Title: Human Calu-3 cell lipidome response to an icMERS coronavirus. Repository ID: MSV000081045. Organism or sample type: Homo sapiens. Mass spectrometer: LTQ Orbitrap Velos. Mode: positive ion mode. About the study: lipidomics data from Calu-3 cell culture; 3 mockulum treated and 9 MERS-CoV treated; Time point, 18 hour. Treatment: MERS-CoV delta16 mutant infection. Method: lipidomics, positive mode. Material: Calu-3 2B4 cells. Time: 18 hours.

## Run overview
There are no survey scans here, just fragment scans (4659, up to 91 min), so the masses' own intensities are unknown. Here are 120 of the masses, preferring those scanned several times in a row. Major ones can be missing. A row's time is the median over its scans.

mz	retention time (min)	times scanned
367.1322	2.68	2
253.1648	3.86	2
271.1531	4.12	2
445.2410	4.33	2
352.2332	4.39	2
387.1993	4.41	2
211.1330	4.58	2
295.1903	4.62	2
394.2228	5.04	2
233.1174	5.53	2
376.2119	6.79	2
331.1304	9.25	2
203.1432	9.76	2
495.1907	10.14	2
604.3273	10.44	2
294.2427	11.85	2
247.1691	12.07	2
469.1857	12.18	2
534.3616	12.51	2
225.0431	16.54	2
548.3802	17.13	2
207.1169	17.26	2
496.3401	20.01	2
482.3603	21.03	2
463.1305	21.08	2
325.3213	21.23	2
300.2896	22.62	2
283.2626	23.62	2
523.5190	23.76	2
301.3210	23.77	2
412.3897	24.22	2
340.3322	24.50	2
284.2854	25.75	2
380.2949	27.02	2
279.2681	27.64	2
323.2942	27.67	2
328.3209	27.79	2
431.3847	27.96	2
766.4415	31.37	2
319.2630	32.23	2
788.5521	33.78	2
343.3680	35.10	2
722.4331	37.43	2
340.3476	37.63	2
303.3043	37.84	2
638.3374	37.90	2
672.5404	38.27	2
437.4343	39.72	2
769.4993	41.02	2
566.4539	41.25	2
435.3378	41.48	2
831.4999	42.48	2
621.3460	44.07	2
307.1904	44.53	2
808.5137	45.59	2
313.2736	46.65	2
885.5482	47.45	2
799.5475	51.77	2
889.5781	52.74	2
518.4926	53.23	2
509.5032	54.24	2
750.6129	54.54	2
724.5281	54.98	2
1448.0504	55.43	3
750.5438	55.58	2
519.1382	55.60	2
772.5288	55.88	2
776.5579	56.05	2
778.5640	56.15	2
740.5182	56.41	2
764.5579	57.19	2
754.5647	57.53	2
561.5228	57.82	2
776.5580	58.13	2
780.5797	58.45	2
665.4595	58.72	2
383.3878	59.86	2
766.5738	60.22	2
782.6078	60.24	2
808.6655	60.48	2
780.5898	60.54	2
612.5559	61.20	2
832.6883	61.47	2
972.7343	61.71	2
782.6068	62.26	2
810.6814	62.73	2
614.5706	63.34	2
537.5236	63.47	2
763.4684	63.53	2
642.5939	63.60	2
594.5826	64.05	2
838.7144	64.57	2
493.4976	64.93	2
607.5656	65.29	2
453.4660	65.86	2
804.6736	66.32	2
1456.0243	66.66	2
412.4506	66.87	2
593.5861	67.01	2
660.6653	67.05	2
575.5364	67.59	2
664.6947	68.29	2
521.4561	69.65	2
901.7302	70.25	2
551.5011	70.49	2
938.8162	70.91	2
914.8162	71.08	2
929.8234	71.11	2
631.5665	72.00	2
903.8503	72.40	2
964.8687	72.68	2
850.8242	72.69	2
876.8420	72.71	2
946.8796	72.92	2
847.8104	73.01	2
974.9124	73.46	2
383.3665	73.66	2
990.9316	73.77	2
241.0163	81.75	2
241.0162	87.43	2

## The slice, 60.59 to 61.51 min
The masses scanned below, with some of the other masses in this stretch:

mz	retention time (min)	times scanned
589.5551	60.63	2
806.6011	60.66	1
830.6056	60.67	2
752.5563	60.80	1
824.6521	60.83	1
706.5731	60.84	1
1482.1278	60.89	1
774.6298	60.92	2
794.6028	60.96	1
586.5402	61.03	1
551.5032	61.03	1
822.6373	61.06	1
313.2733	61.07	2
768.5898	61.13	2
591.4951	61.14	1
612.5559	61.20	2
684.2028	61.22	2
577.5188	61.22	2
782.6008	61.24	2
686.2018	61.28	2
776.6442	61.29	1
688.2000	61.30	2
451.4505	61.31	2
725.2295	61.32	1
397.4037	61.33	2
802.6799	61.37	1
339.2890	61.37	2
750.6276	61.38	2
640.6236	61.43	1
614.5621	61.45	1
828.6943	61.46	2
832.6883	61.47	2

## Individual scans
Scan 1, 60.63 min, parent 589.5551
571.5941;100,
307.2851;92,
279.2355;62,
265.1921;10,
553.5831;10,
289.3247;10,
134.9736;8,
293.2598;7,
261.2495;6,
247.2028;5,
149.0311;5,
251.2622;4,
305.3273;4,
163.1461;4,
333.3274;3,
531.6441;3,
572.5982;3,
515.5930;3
The ion is C39H73O3+. A better scan would help confirm this. Much of the strong signal is not assigned to this ion.

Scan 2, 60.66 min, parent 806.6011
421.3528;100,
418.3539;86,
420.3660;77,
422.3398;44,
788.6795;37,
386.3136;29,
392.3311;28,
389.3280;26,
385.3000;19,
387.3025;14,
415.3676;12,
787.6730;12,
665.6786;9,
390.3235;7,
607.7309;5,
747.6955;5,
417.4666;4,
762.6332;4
Best ion formula, uncertain: C47H85NO7P+. A better scan would help confirm this.

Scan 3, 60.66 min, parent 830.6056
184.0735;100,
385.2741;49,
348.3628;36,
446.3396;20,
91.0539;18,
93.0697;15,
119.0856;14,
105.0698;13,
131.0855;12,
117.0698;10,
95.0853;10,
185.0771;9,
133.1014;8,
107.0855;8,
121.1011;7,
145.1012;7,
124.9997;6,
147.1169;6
The ion is C49H85NO7P+. Estimated probability 0.99. Class: Glycerophospholipids.
Fragment ions: m/z 91.0539 C7H7+ | m/z 93.0697 C7H9+ | m/z 95.0853 C7H11+ | m/z 105.0698 C8H9+ | m/z 107.0855 C8H11+ | m/z 117.0698 C9H9+ | m/z 119.0856 C9H11+ | m/z 121.1011 C9H13+ | m/z 124.9997 C2H6O4P+ | m/z 131.0855 C10H11+ | m/z 133.1014 C10H13+ | m/z 145.1012 C11H13+ | m/z 147.1169 C11H15+ | m/z 184.0735 C5H15NO4P+ | m/z 348.3628 C24H46N+ | m/z 385.2741 C25H37O3+ | m/z 446.3396 C24H49NO4P+

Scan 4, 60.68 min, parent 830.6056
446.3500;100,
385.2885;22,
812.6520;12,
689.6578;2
Best ion formula, uncertain: C49H85NO7P+.

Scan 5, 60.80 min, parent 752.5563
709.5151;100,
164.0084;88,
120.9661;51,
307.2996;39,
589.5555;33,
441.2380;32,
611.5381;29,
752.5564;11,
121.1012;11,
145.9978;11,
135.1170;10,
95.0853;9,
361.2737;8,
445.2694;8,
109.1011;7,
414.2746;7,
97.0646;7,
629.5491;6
Neutral losses: C2H8NO4P to 611.5381. Low-mass fragments fit 135.1170 C10H15+, 121.1012 C9H13+, 109.1011 C8H13+, 97.0646 C6H9O+, 95.0853 C7H11+. No formula scored well. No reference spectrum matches.

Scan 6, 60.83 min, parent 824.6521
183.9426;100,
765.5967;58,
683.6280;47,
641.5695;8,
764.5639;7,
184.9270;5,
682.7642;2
Best ion formula, uncertain: C48H91NO7P+.

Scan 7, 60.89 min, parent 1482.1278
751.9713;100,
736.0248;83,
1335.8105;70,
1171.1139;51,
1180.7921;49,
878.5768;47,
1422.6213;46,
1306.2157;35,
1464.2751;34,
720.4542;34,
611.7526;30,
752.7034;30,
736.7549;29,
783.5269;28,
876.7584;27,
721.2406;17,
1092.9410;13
Best ion formula, uncertain: C82H160N2NaO14P2+. This ion alone may not settle the call.

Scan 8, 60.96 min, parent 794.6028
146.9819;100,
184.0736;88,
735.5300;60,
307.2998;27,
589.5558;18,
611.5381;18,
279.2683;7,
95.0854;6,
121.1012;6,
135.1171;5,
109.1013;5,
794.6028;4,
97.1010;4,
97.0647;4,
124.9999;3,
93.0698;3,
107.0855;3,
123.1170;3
Tentatively the lipid PC O-36:2 (C44H86NO7P, [M+Na]+). Estimated probability 0.66.
Fragment ions: m/z 95.0854 C7H11+ | m/z 97.1010 C7H13+ | m/z 109.1013 C8H13+ | m/z 121.1012 C9H13+ | m/z 135.1171 C10H15+ | m/z 146.9819 C2H5NaO4P+ | m/z 279.2683 C19H35O+ | m/z 307.2998 C21H39O+ | m/z 735.5300 C41H77NaO7P+ | m/z 794.6028 precursor

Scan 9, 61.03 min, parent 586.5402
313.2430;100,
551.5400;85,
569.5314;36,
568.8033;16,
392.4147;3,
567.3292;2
The ion is C35H72NO5+. A better scan would help confirm this. Much of the strong signal is not assigned to this ion.

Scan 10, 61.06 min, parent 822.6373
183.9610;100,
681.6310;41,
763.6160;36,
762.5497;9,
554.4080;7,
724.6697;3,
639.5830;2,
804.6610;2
Best ion formula, uncertain: C48H89NO7P+. A better scan would help confirm this. Much of the strong signal is not assigned to this ion.

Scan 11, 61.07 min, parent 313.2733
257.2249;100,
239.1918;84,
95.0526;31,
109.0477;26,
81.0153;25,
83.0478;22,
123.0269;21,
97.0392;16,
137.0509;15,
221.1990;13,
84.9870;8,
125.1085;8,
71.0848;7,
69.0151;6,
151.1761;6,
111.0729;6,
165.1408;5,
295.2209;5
Best ion formula, uncertain: C19H37O3+. A better scan would help confirm this.

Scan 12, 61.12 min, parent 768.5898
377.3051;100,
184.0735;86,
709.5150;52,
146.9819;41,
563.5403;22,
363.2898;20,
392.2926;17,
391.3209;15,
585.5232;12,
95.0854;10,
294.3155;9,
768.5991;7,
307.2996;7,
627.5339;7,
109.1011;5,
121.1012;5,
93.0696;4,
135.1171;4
Best ion formula, uncertain: C44H83NO7P+. A better scan would help confirm this. Estimated probability 0.70.
Fragment ions: m/z 93.0696 C7H9+ | m/z 95.0854 C7H11+ | m/z 109.1011 C8H13+ | m/z 121.1012 C9H13+ | m/z 135.1171 C10H15+ | m/z 184.0735 C5H15NO4P+ | m/z 294.3155 C20H40N+ | m/z 307.2996 C21H39O+ | m/z 363.2898 C23H39O3+ | m/z 377.3051 C24H41O3+ | m/z 391.3209 C25H43O3+ | m/z 392.2926 C20H43NO4P+ | m/z 563.5403 C37H71O3+ | m/z 585.5232 C39H69O3+ | m/z 627.5339 C41H71O4+ | m/z 709.5150 C41H74O7P+ | m/z 768.5991 precursor

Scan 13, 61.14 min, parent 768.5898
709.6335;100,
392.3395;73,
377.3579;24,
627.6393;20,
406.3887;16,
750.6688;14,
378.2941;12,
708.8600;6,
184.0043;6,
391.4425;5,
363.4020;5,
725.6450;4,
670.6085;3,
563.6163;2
Best ion formula, uncertain: C44H83NO7P+. Much of the strong signal is not assigned to this ion.

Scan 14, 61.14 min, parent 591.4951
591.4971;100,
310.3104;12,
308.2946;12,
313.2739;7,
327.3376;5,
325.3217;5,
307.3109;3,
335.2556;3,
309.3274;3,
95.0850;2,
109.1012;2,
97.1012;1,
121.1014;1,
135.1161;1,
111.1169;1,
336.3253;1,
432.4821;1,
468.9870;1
Best ion formula, uncertain: C35H68NaO5+.

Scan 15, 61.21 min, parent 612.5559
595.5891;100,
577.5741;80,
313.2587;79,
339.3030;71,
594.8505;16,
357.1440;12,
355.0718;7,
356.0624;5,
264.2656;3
Best ion formula, uncertain: C37H74NO5+. Much of the strong signal is not assigned to this ion.

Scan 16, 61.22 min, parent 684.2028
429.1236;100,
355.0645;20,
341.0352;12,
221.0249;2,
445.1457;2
Reads as siloxane background ion. A better scan would help confirm this. Estimated probability 0.93.

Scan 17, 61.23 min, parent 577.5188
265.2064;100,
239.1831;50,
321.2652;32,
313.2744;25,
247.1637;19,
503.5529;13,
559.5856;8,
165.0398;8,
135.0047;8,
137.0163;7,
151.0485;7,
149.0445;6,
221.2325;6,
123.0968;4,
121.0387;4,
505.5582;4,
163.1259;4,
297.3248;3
Best ion formula, uncertain: C37H69O4+. A better scan would help confirm this.

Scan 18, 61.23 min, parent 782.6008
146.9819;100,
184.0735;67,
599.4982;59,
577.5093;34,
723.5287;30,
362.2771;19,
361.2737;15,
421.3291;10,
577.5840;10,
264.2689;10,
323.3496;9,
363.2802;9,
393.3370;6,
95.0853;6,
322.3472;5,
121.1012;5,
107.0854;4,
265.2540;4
Neutral losses: C3H9N to 723.5287. Low-mass fragments fit 95.0853 C7H11+. No formula scored well. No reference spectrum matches.

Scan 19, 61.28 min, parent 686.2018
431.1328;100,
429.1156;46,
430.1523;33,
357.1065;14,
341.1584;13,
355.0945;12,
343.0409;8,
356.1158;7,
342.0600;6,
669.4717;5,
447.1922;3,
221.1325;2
Reads as siloxane background ion. A better scan would help confirm this. Estimated probability 0.93.

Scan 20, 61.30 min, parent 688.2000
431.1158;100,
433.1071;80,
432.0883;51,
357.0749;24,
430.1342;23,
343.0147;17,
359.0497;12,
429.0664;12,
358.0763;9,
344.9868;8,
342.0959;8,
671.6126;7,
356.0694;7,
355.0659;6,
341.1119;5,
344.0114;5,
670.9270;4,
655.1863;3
Ranked ion formulas (unconfirmed): C29H39NO16P+, score 0.19. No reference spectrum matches.

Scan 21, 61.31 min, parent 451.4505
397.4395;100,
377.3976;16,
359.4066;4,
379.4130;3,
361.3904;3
Ranked ion formulas (unconfirmed): C30H59O2+, score 0.39. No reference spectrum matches.

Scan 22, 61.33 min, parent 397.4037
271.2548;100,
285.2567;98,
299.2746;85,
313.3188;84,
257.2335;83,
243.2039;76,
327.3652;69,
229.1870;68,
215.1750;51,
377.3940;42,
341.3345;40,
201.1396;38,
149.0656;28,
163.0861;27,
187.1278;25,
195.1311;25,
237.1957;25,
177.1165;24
Best ion formula, uncertain: C26H53O2+. Much of the strong signal is not assigned to this ion.

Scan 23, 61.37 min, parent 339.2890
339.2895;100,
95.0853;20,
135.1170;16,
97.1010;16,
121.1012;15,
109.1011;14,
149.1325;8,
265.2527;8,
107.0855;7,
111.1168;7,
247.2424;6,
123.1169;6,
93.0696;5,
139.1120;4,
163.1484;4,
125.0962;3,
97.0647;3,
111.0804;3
C21H39O3+; most likely C21H40O4 as [M+H-H2O]+. No structure assigned. Estimated probability 0.84.
Fragment ions: m/z 93.0696 C7H9+ | m/z 95.0853 C7H11+ | m/z 97.0647 C6H9O+ | m/z 97.1010 C7H13+ | m/z 107.0855 C8H11+ | m/z 109.1011 C8H13+ | m/z 111.0804 C7H11O+ | m/z 111.1168 C8H15+ | m/z 121.1012 C9H13+ | m/z 123.1169 C9H15+ | m/z 125.0962 C8H13O+ | m/z 135.1170 C10H15+ | m/z 139.1120 C9H15O+ | m/z 149.1325 C11H17+ | m/z 163.1484 C12H19+ | m/z 247.2424 C18H31+ | m/z 265.2527 C18H33O+ | m/z 339.2895 precursor

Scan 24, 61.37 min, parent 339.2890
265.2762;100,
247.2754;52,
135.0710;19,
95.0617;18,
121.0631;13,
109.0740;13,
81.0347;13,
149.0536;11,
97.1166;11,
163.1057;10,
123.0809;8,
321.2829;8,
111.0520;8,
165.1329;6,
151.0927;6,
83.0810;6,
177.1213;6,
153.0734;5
The ion is C21H39O3+. A better scan would help confirm this.

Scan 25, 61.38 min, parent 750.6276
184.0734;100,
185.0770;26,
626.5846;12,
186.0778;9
Best ion formula, uncertain: C42H87NO7P+. The selected precursor is its M+2 isotope peak. Estimated probability 0.61.

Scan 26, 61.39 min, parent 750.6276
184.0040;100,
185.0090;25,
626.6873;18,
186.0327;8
Best ion formula, uncertain: C42H87NO7P+. The selected precursor is its M+2 isotope peak.

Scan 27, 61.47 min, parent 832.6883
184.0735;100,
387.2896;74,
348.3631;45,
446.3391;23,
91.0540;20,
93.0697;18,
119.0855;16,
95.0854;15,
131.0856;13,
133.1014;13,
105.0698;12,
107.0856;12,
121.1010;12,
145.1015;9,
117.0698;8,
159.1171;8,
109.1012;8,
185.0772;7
Low-mass fragments fit 159.1171 C12H15+, 145.1015 C11H13+, 133.1014 C10H13+, 131.0856 C10H11+, 121.1010 C9H13+, 119.0855 C9H11+, 117.0698 C9H9+, 109.1012 C8H13+, 107.0856 C8H11+, 105.0698 C8H9+, 95.0854 C7H11+, 93.0697 C7H9+, 91.0540 C7H7+. Often a marker: 91.0540 (benzyl or tropylium); isomers are possible. No formula scored well. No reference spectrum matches.

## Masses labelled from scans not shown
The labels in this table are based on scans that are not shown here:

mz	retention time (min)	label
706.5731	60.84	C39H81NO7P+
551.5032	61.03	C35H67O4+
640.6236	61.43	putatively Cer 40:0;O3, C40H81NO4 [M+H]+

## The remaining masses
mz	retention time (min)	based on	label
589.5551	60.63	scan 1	probably C39H73O3+ (the spectrum may be mixed)
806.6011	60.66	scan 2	tentatively C47H85NO7P+
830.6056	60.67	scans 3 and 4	C49H85NO7P+
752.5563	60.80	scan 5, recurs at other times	unassigned (perhaps background, or a peak's tail)
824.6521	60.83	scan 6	tentatively C48H91NO7P+
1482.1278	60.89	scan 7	tentatively C82H160N2NaO14P2+
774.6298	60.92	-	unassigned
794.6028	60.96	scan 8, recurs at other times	tentatively PC O-36:2, C44H86NO7P [M+Na]+ (perhaps background, or a peak's tail)
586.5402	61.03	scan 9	probably C35H72NO5+ (the spectrum may be mixed)
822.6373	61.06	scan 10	tentatively C48H89NO7P+ (the spectrum may be mixed)
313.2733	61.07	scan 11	tentatively C19H37O3+
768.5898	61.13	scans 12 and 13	tentatively C44H83NO7P+
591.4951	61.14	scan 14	tentatively C35H68NaO5+
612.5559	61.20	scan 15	tentatively C37H74NO5+ (the spectrum may be mixed)
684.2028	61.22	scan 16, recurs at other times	probably a siloxane background ion (perhaps background, or a peak's tail)
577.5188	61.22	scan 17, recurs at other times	tentatively C37H69O4+ (perhaps background, or a peak's tail)
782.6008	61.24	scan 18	unassigned
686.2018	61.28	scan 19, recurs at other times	probably a siloxane background ion (perhaps background, or a peak's tail)
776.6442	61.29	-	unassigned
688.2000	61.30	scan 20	unassigned
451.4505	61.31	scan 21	unassigned
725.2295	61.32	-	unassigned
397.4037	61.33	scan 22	tentatively C26H53O2+ (the spectrum may be mixed)
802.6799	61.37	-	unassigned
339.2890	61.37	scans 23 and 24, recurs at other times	probably C21H40O4 [M+H-H2O]+ (perhaps background, or a peak's tail)
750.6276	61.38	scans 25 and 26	perhaps an isotope peak of C42H87NO7P+
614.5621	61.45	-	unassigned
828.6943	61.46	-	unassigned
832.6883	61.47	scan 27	unassigned